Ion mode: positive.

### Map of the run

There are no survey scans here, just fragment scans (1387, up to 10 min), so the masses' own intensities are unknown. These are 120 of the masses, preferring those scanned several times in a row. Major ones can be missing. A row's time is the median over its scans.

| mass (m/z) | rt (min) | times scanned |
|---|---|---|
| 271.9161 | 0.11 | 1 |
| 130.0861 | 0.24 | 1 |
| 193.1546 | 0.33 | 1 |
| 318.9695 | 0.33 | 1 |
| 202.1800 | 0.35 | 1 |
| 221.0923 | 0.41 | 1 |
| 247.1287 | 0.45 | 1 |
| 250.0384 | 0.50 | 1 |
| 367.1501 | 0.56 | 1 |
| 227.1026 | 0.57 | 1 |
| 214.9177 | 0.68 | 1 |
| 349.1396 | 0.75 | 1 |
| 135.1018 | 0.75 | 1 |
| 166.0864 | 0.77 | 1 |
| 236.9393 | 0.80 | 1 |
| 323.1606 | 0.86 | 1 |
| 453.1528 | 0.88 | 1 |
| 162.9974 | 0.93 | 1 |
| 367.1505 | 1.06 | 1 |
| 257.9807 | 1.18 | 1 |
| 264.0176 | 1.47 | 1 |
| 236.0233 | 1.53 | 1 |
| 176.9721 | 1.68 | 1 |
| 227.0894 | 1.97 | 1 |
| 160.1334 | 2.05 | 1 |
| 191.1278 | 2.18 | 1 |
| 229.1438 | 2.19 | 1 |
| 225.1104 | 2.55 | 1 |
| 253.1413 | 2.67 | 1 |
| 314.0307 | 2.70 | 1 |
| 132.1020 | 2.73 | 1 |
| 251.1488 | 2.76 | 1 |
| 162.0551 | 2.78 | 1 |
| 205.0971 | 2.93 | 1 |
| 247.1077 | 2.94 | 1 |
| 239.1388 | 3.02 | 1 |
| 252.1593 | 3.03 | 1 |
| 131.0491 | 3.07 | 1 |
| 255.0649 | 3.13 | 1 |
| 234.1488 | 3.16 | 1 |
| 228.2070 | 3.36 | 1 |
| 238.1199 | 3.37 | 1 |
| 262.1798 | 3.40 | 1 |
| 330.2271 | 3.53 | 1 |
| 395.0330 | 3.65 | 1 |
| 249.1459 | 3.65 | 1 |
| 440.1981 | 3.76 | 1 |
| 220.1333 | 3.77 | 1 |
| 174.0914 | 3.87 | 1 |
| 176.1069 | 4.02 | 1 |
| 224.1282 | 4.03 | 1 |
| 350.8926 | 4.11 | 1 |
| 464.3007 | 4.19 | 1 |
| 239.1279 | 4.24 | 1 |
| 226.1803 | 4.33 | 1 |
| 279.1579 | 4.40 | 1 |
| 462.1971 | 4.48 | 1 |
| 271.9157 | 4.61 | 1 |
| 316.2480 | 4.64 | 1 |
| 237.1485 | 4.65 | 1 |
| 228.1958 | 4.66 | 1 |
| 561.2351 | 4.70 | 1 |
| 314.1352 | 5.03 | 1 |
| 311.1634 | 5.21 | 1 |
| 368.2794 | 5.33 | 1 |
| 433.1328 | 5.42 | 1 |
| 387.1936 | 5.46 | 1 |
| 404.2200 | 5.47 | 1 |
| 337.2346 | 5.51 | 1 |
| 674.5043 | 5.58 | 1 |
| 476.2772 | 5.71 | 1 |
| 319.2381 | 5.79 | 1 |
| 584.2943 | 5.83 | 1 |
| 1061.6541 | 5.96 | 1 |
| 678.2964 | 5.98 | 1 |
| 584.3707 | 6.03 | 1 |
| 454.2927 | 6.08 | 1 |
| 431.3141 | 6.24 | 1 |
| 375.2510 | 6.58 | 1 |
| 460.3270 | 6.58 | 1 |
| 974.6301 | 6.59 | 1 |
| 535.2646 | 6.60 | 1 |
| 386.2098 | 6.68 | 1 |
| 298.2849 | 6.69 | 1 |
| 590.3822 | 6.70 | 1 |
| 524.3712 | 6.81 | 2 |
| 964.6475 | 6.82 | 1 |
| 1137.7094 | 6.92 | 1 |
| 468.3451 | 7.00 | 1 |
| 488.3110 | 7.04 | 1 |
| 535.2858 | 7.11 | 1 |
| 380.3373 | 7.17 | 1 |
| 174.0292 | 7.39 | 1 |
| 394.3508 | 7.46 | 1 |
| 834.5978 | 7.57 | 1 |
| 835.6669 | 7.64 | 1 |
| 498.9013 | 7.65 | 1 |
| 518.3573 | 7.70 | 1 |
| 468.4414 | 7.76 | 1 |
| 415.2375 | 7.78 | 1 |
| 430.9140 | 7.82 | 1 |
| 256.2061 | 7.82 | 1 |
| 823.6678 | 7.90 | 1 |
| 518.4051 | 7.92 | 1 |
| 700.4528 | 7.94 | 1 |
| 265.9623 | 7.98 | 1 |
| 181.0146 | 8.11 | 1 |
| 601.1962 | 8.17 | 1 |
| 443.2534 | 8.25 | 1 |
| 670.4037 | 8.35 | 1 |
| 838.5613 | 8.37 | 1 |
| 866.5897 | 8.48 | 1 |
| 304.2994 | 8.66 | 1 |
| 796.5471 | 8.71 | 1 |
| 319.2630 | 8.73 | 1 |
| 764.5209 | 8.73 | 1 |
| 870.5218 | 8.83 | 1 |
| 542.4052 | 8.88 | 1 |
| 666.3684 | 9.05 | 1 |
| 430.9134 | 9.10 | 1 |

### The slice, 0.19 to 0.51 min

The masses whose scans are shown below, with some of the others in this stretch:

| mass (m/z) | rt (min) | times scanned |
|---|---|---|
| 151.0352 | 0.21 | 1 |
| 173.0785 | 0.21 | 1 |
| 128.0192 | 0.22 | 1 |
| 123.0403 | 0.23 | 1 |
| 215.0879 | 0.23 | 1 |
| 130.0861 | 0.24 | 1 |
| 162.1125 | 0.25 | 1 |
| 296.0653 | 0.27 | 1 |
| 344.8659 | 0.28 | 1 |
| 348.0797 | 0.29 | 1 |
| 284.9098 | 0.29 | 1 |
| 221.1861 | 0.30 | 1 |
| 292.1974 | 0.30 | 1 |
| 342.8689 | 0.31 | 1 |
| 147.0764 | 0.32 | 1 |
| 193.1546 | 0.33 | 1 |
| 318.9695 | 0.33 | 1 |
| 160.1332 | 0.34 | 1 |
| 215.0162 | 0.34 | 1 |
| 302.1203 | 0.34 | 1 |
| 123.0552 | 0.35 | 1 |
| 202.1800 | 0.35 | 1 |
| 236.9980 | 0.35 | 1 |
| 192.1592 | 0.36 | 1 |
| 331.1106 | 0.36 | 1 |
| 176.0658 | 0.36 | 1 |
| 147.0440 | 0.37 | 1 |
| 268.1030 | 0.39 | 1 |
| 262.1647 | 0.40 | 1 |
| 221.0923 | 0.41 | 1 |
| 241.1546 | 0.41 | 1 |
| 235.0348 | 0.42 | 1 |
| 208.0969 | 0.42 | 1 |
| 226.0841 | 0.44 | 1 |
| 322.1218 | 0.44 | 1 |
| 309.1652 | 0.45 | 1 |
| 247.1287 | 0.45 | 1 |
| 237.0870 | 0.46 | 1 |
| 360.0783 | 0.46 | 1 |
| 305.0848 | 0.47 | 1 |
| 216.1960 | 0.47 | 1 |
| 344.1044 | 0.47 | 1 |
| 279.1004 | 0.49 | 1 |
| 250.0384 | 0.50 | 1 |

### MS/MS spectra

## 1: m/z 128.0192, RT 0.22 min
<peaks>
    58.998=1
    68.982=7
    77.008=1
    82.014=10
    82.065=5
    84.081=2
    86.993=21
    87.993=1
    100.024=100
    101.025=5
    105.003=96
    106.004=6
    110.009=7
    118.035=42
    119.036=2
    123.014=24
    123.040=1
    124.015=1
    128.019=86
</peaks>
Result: Likely magnesium adduct ion: MgC3H6NO3+. Estimated probability 0.73.

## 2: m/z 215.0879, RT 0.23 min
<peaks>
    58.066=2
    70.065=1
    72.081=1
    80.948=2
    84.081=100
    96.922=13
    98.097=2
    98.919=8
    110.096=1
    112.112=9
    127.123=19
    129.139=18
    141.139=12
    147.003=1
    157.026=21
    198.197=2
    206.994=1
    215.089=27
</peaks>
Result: No annotation.

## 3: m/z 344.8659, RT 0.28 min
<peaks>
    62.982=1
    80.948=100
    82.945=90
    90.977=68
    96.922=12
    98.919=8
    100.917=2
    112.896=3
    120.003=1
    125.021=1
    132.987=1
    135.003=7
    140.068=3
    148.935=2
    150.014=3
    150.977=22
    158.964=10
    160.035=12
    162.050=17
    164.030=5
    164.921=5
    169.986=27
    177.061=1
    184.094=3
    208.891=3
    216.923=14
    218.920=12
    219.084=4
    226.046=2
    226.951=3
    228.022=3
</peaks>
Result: Reads as inorganic or metal-containing ion. Estimated probability 0.80.

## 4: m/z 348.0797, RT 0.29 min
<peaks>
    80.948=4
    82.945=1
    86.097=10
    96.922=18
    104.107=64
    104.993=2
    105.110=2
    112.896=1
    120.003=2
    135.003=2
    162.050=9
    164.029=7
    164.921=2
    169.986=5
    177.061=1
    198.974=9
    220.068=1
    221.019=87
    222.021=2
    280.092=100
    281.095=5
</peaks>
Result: By mass alone: 104.107 C5H14NO+, 86.097 C5H12N+. Often a marker: 104.107 (choline); isomers are possible.

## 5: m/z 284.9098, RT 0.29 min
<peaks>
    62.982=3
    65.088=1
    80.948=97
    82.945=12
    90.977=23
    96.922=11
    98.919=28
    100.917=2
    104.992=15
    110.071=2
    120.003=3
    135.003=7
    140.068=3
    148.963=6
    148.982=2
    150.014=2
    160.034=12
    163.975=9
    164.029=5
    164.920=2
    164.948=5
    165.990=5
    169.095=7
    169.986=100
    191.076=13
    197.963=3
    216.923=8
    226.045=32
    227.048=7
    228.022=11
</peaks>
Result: Reads as inorganic or metal-containing ion. Estimated probability 0.80.

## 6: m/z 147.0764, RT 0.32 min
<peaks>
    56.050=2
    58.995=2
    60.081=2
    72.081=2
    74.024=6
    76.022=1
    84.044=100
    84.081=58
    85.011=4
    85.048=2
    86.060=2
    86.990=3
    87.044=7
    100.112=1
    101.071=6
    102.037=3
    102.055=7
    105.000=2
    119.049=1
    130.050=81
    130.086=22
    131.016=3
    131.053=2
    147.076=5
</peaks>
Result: [M+H]+ of C5H10N2O3, probably Glutamine, NC(=O)CCC(N)C(=O)O. Estimated probability 0.89.
Possible structures for C5H10N2O3 [M+H]+ (probability): 89% Glutamine, NC(=O)CCC(N)C(=O)O | 11% not listed
Fragment ions: 147.076 C5H11N2O3+ precursor | 130.050 C5H8NO3+ loss of NH3 | 102.055 C4H8NO2+ loss of CH3NO | 101.071 C4H9N2O+ loss of CH2O2 | 87.044 C4H7O2+ loss of CH4N2O | 84.044 C4H6NO+ loss of CH5NO2 | 74.024 C2H4NO2+ loss of C3H7NO

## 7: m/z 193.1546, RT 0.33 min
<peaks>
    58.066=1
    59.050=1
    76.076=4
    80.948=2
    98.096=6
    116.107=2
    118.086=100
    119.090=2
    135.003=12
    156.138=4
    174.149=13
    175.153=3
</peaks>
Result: Best ion formula, uncertain: C8H21N2O3+. This ion alone may not settle the call. Estimated probability 0.87.
Fragment ions: 118.086 C5H12NO2+ loss of C3H9NO | 98.096 C6H12N+ | 76.076 C3H10NO+

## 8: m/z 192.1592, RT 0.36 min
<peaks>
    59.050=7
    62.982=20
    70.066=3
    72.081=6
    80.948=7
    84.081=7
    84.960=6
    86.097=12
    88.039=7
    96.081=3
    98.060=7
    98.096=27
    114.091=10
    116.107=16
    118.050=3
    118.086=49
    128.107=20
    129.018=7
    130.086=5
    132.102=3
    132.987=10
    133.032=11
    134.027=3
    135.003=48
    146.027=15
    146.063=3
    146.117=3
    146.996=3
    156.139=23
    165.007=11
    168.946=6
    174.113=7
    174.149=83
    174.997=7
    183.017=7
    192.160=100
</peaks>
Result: [M+H]+ of C9H21NO3; best candidate, uncertain: Triisopropanolamine, CC(O)CN(CC(C)O)CC(C)O. Estimated probability 0.56.
Possible structures for C9H21NO3 [M+H]+ (probability): 56% Triisopropanolamine, CC(O)CN(CC(C)O)CC(C)O | 44% not listed
Fragment ions: 192.160 C9H22NO3+ precursor | 174.149 C9H20NO2+ loss of H2O | 156.139 C9H18NO+ loss of 2 H2O | 132.102 C6H14NO2+ loss of C3H8O | 130.086 C6H12NO2+ | 128.107 C7H14NO+ | 118.086 C5H12NO2+ loss of C4H10O | 116.107 C6H14NO+ loss of C3H8O2 | 114.091 C6H12NO+ | 98.096 C6H12N+ | 98.060 C5H8NO+ | 88.039 C3H6NO2+ | 86.097 C5H12N+ | 84.081 C5H10N+ | 72.081 C4H10N+ | 59.050 C3H7O+

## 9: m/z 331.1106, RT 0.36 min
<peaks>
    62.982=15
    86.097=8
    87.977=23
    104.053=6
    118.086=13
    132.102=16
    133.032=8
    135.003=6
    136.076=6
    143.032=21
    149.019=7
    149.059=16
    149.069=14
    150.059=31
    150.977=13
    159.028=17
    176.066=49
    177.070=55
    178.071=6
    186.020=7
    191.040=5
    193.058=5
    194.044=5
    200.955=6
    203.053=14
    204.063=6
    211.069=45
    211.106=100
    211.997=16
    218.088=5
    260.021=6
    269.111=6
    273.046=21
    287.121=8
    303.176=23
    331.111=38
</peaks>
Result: Ion C11H20N2NaO8+, likely [M+Na]+ of C11H20N2O8; structure open. This scan alone may not settle the call. Estimated probability 0.87.
Possible structures for C11H20N2O8 [M+Na]+ (probability): 11% NC(=O)CCC(NC(C=O)C(O)C(O)C(O)CO)C(=O)O (in silico) | 3% NC(CCC(=O)NC(C=O)C(O)C(O)C(O)CO)C(=O)O | 86% not listed
Fragment ions: 331.111 C11H20N2NaO8+ precursor | 287.121 C10H20N2NaO6+ loss of CO2 | 269.111 C10H18N2NaO5+ loss of CH2O3 | 211.106 C8H16N2NaO3+ | 211.069 C7H12N2NaO4+ | 203.053 C6H12NaO6+ | 193.058 C7H10N2NaO3+ | 159.028 C6H7O5+ | 149.069 C6H10N2NaO+ | 149.059 C9H9O2+ | 149.019 C3H5N2O5+ | 143.032 C4H8NaO4+ | 136.076 C8H10NO+ | 135.003 C2H3N2O5+ | 132.102 C6H14NO2+ | 118.086 C5H12NO2+ | 86.097 C5H12N+

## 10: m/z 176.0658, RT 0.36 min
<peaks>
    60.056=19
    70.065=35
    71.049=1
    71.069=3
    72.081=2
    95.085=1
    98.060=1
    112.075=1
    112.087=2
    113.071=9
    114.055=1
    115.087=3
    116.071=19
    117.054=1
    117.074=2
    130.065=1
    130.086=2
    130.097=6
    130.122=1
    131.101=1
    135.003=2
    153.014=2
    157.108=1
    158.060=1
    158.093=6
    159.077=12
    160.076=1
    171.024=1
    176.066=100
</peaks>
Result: By mass alone: 113.071 C5H9N2O+.

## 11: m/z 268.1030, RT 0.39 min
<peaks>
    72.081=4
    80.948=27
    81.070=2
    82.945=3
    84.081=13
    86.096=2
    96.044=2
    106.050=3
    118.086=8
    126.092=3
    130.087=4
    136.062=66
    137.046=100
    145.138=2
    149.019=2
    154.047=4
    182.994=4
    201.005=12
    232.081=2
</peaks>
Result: [M+H]+ of C10H13N5O4, probably Adenosine, Nc1ncnc2c1ncn2C1OC(CO)C(O)C1O. Estimated probability 0.73. Likely class: Purine nucleosides.
Possible structures for C10H13N5O4 [M+H]+ (probability): 73% Adenosine, Nc1ncnc2c1ncn2C1OC(CO)C(O)C1O | 27% not listed
Fragment ions: 137.046 C5H5N4O+ | 136.062 C5H6N5+ protonated adenine | 84.081 C5H10N+

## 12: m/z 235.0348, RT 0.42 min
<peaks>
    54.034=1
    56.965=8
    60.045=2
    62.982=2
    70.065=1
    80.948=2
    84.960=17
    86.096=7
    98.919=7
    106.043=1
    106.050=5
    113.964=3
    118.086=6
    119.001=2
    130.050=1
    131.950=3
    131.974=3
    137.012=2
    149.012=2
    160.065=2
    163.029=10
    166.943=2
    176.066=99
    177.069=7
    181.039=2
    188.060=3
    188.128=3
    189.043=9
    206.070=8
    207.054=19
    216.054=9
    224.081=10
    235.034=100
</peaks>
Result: Unassigned.

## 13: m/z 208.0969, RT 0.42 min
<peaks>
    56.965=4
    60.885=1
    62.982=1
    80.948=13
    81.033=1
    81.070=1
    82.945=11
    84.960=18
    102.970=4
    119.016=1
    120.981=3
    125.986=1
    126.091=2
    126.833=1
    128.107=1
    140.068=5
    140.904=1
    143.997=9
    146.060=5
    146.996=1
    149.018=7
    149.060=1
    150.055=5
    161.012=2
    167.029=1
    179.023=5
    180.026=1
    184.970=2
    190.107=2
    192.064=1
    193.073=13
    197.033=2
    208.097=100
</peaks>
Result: Best ion formula, uncertain: C11H14NO3+.

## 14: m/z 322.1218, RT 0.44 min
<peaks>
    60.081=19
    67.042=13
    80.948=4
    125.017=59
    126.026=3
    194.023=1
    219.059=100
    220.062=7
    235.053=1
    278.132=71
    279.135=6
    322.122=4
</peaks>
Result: Neutral losses: CO2 to 278.132. Tentative formulas, best first: C15H20N3O3S+, score 0.88. Top candidate: [M+H]+ of C15H19N3O3S. If C15H20N3O3S+: assigned product ions: 278.132 C14H20N3OS+, 219.059 C11H11N2OS+, 125.017 C5H5N2S+, 60.081 C3H10N+.

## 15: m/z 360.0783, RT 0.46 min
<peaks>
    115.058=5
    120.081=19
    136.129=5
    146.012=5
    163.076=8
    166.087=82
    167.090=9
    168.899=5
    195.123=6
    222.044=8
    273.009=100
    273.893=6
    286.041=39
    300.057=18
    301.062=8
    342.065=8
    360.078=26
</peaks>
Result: Neutral losses: C2H4O2 to 300.057. By mass alone: 120.081 C8H10N+. Often a marker: 120.081 (phenylalanine immonium); isomers are possible.

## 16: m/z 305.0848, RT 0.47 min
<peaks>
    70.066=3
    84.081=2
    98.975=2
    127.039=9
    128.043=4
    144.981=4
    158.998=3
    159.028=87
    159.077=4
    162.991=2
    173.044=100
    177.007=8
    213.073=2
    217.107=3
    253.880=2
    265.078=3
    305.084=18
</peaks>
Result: Ion C11H14N4NaO5+, likely [M+Na]+ of C11H14N4O5; structure open. Estimated probability 0.84.
Possible structures for C11H14N4O5 [M+Na]+ (probability): 7% 1-Methylinosine, Cn1cnc2c(ncn2C2OC(CO)C(O)C2O)c1=O | 3% 6-O-methylinosine, COc1ncnc2c1ncn2C1OC(CO)C(O)C1O | 90% not listed
Fragment ions: 305.084 C11H14N4NaO5+ precursor | 173.044 C6H6N4NaO+ | 159.028 C5H4N4NaO+ | 127.039 C6H7O3+

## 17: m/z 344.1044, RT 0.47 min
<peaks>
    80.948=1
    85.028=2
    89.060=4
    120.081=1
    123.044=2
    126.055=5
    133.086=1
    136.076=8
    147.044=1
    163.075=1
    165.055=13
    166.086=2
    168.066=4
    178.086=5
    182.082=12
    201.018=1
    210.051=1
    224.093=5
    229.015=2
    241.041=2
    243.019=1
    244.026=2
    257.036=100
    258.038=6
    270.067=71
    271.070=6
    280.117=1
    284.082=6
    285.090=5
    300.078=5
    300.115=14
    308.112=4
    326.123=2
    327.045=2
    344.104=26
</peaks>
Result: Neutral losses: CO2 to 300.115. Tentative formulas, best first: C18H19NO4P+, score 0.61. Top candidate: [M+H]+ of C18H18NO4P. If C18H19NO4P+: peaks explained: 300.078 C16H15NO3P+, 257.036 C14H10O3P+, 136.076 C8H10NO+.

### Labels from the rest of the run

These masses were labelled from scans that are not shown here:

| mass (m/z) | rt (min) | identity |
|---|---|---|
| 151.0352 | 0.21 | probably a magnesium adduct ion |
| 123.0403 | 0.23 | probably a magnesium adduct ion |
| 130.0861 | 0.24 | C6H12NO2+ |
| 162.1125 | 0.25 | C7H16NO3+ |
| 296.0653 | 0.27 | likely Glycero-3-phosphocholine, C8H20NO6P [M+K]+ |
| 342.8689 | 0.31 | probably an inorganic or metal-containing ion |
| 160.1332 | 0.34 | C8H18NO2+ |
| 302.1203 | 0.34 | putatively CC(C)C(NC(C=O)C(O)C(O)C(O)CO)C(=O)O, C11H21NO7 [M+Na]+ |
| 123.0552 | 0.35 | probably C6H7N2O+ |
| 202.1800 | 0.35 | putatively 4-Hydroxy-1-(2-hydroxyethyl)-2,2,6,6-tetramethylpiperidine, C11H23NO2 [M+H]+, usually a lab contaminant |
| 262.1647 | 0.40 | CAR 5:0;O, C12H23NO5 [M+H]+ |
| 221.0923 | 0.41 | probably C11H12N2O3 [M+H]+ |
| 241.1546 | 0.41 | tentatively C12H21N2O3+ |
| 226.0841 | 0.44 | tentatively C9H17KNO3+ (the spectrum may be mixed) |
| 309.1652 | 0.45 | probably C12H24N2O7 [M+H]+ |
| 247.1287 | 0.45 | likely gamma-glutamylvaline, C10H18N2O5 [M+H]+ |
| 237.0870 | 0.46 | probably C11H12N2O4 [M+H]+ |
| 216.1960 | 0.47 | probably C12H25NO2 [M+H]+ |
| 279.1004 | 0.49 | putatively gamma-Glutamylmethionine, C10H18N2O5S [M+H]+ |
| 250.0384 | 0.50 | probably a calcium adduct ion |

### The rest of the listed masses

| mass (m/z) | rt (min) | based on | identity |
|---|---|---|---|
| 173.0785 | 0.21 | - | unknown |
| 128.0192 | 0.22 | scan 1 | probably a magnesium adduct ion |
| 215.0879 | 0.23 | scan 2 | unknown |
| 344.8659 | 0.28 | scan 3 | probably an inorganic or metal-containing ion |
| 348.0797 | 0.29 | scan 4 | unknown |
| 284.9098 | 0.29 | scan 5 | probably an inorganic or metal-containing ion |
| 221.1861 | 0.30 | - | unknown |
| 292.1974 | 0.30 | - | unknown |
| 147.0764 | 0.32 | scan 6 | likely Glutamine, C5H10N2O3 [M+H]+ |
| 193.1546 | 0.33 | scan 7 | tentatively C8H21N2O3+ |
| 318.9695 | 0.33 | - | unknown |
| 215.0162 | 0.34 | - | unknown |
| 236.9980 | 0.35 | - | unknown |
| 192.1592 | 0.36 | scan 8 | tentatively Triisopropanolamine, C9H21NO3 [M+H]+, usually a lab contaminant |
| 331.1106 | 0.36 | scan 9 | probably C11H20N2O8 [M+Na]+ |
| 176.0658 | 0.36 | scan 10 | unknown |
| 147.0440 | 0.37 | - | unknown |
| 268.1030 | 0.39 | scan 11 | likely Adenosine, C10H13N5O4 [M+H]+ |
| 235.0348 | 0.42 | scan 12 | unknown |
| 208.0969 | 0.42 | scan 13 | tentatively C11H14NO3+ |
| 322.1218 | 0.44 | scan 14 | unknown |
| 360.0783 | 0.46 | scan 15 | unknown |
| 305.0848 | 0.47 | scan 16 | probably C11H14N4O5 [M+Na]+ |
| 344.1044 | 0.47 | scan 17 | unknown |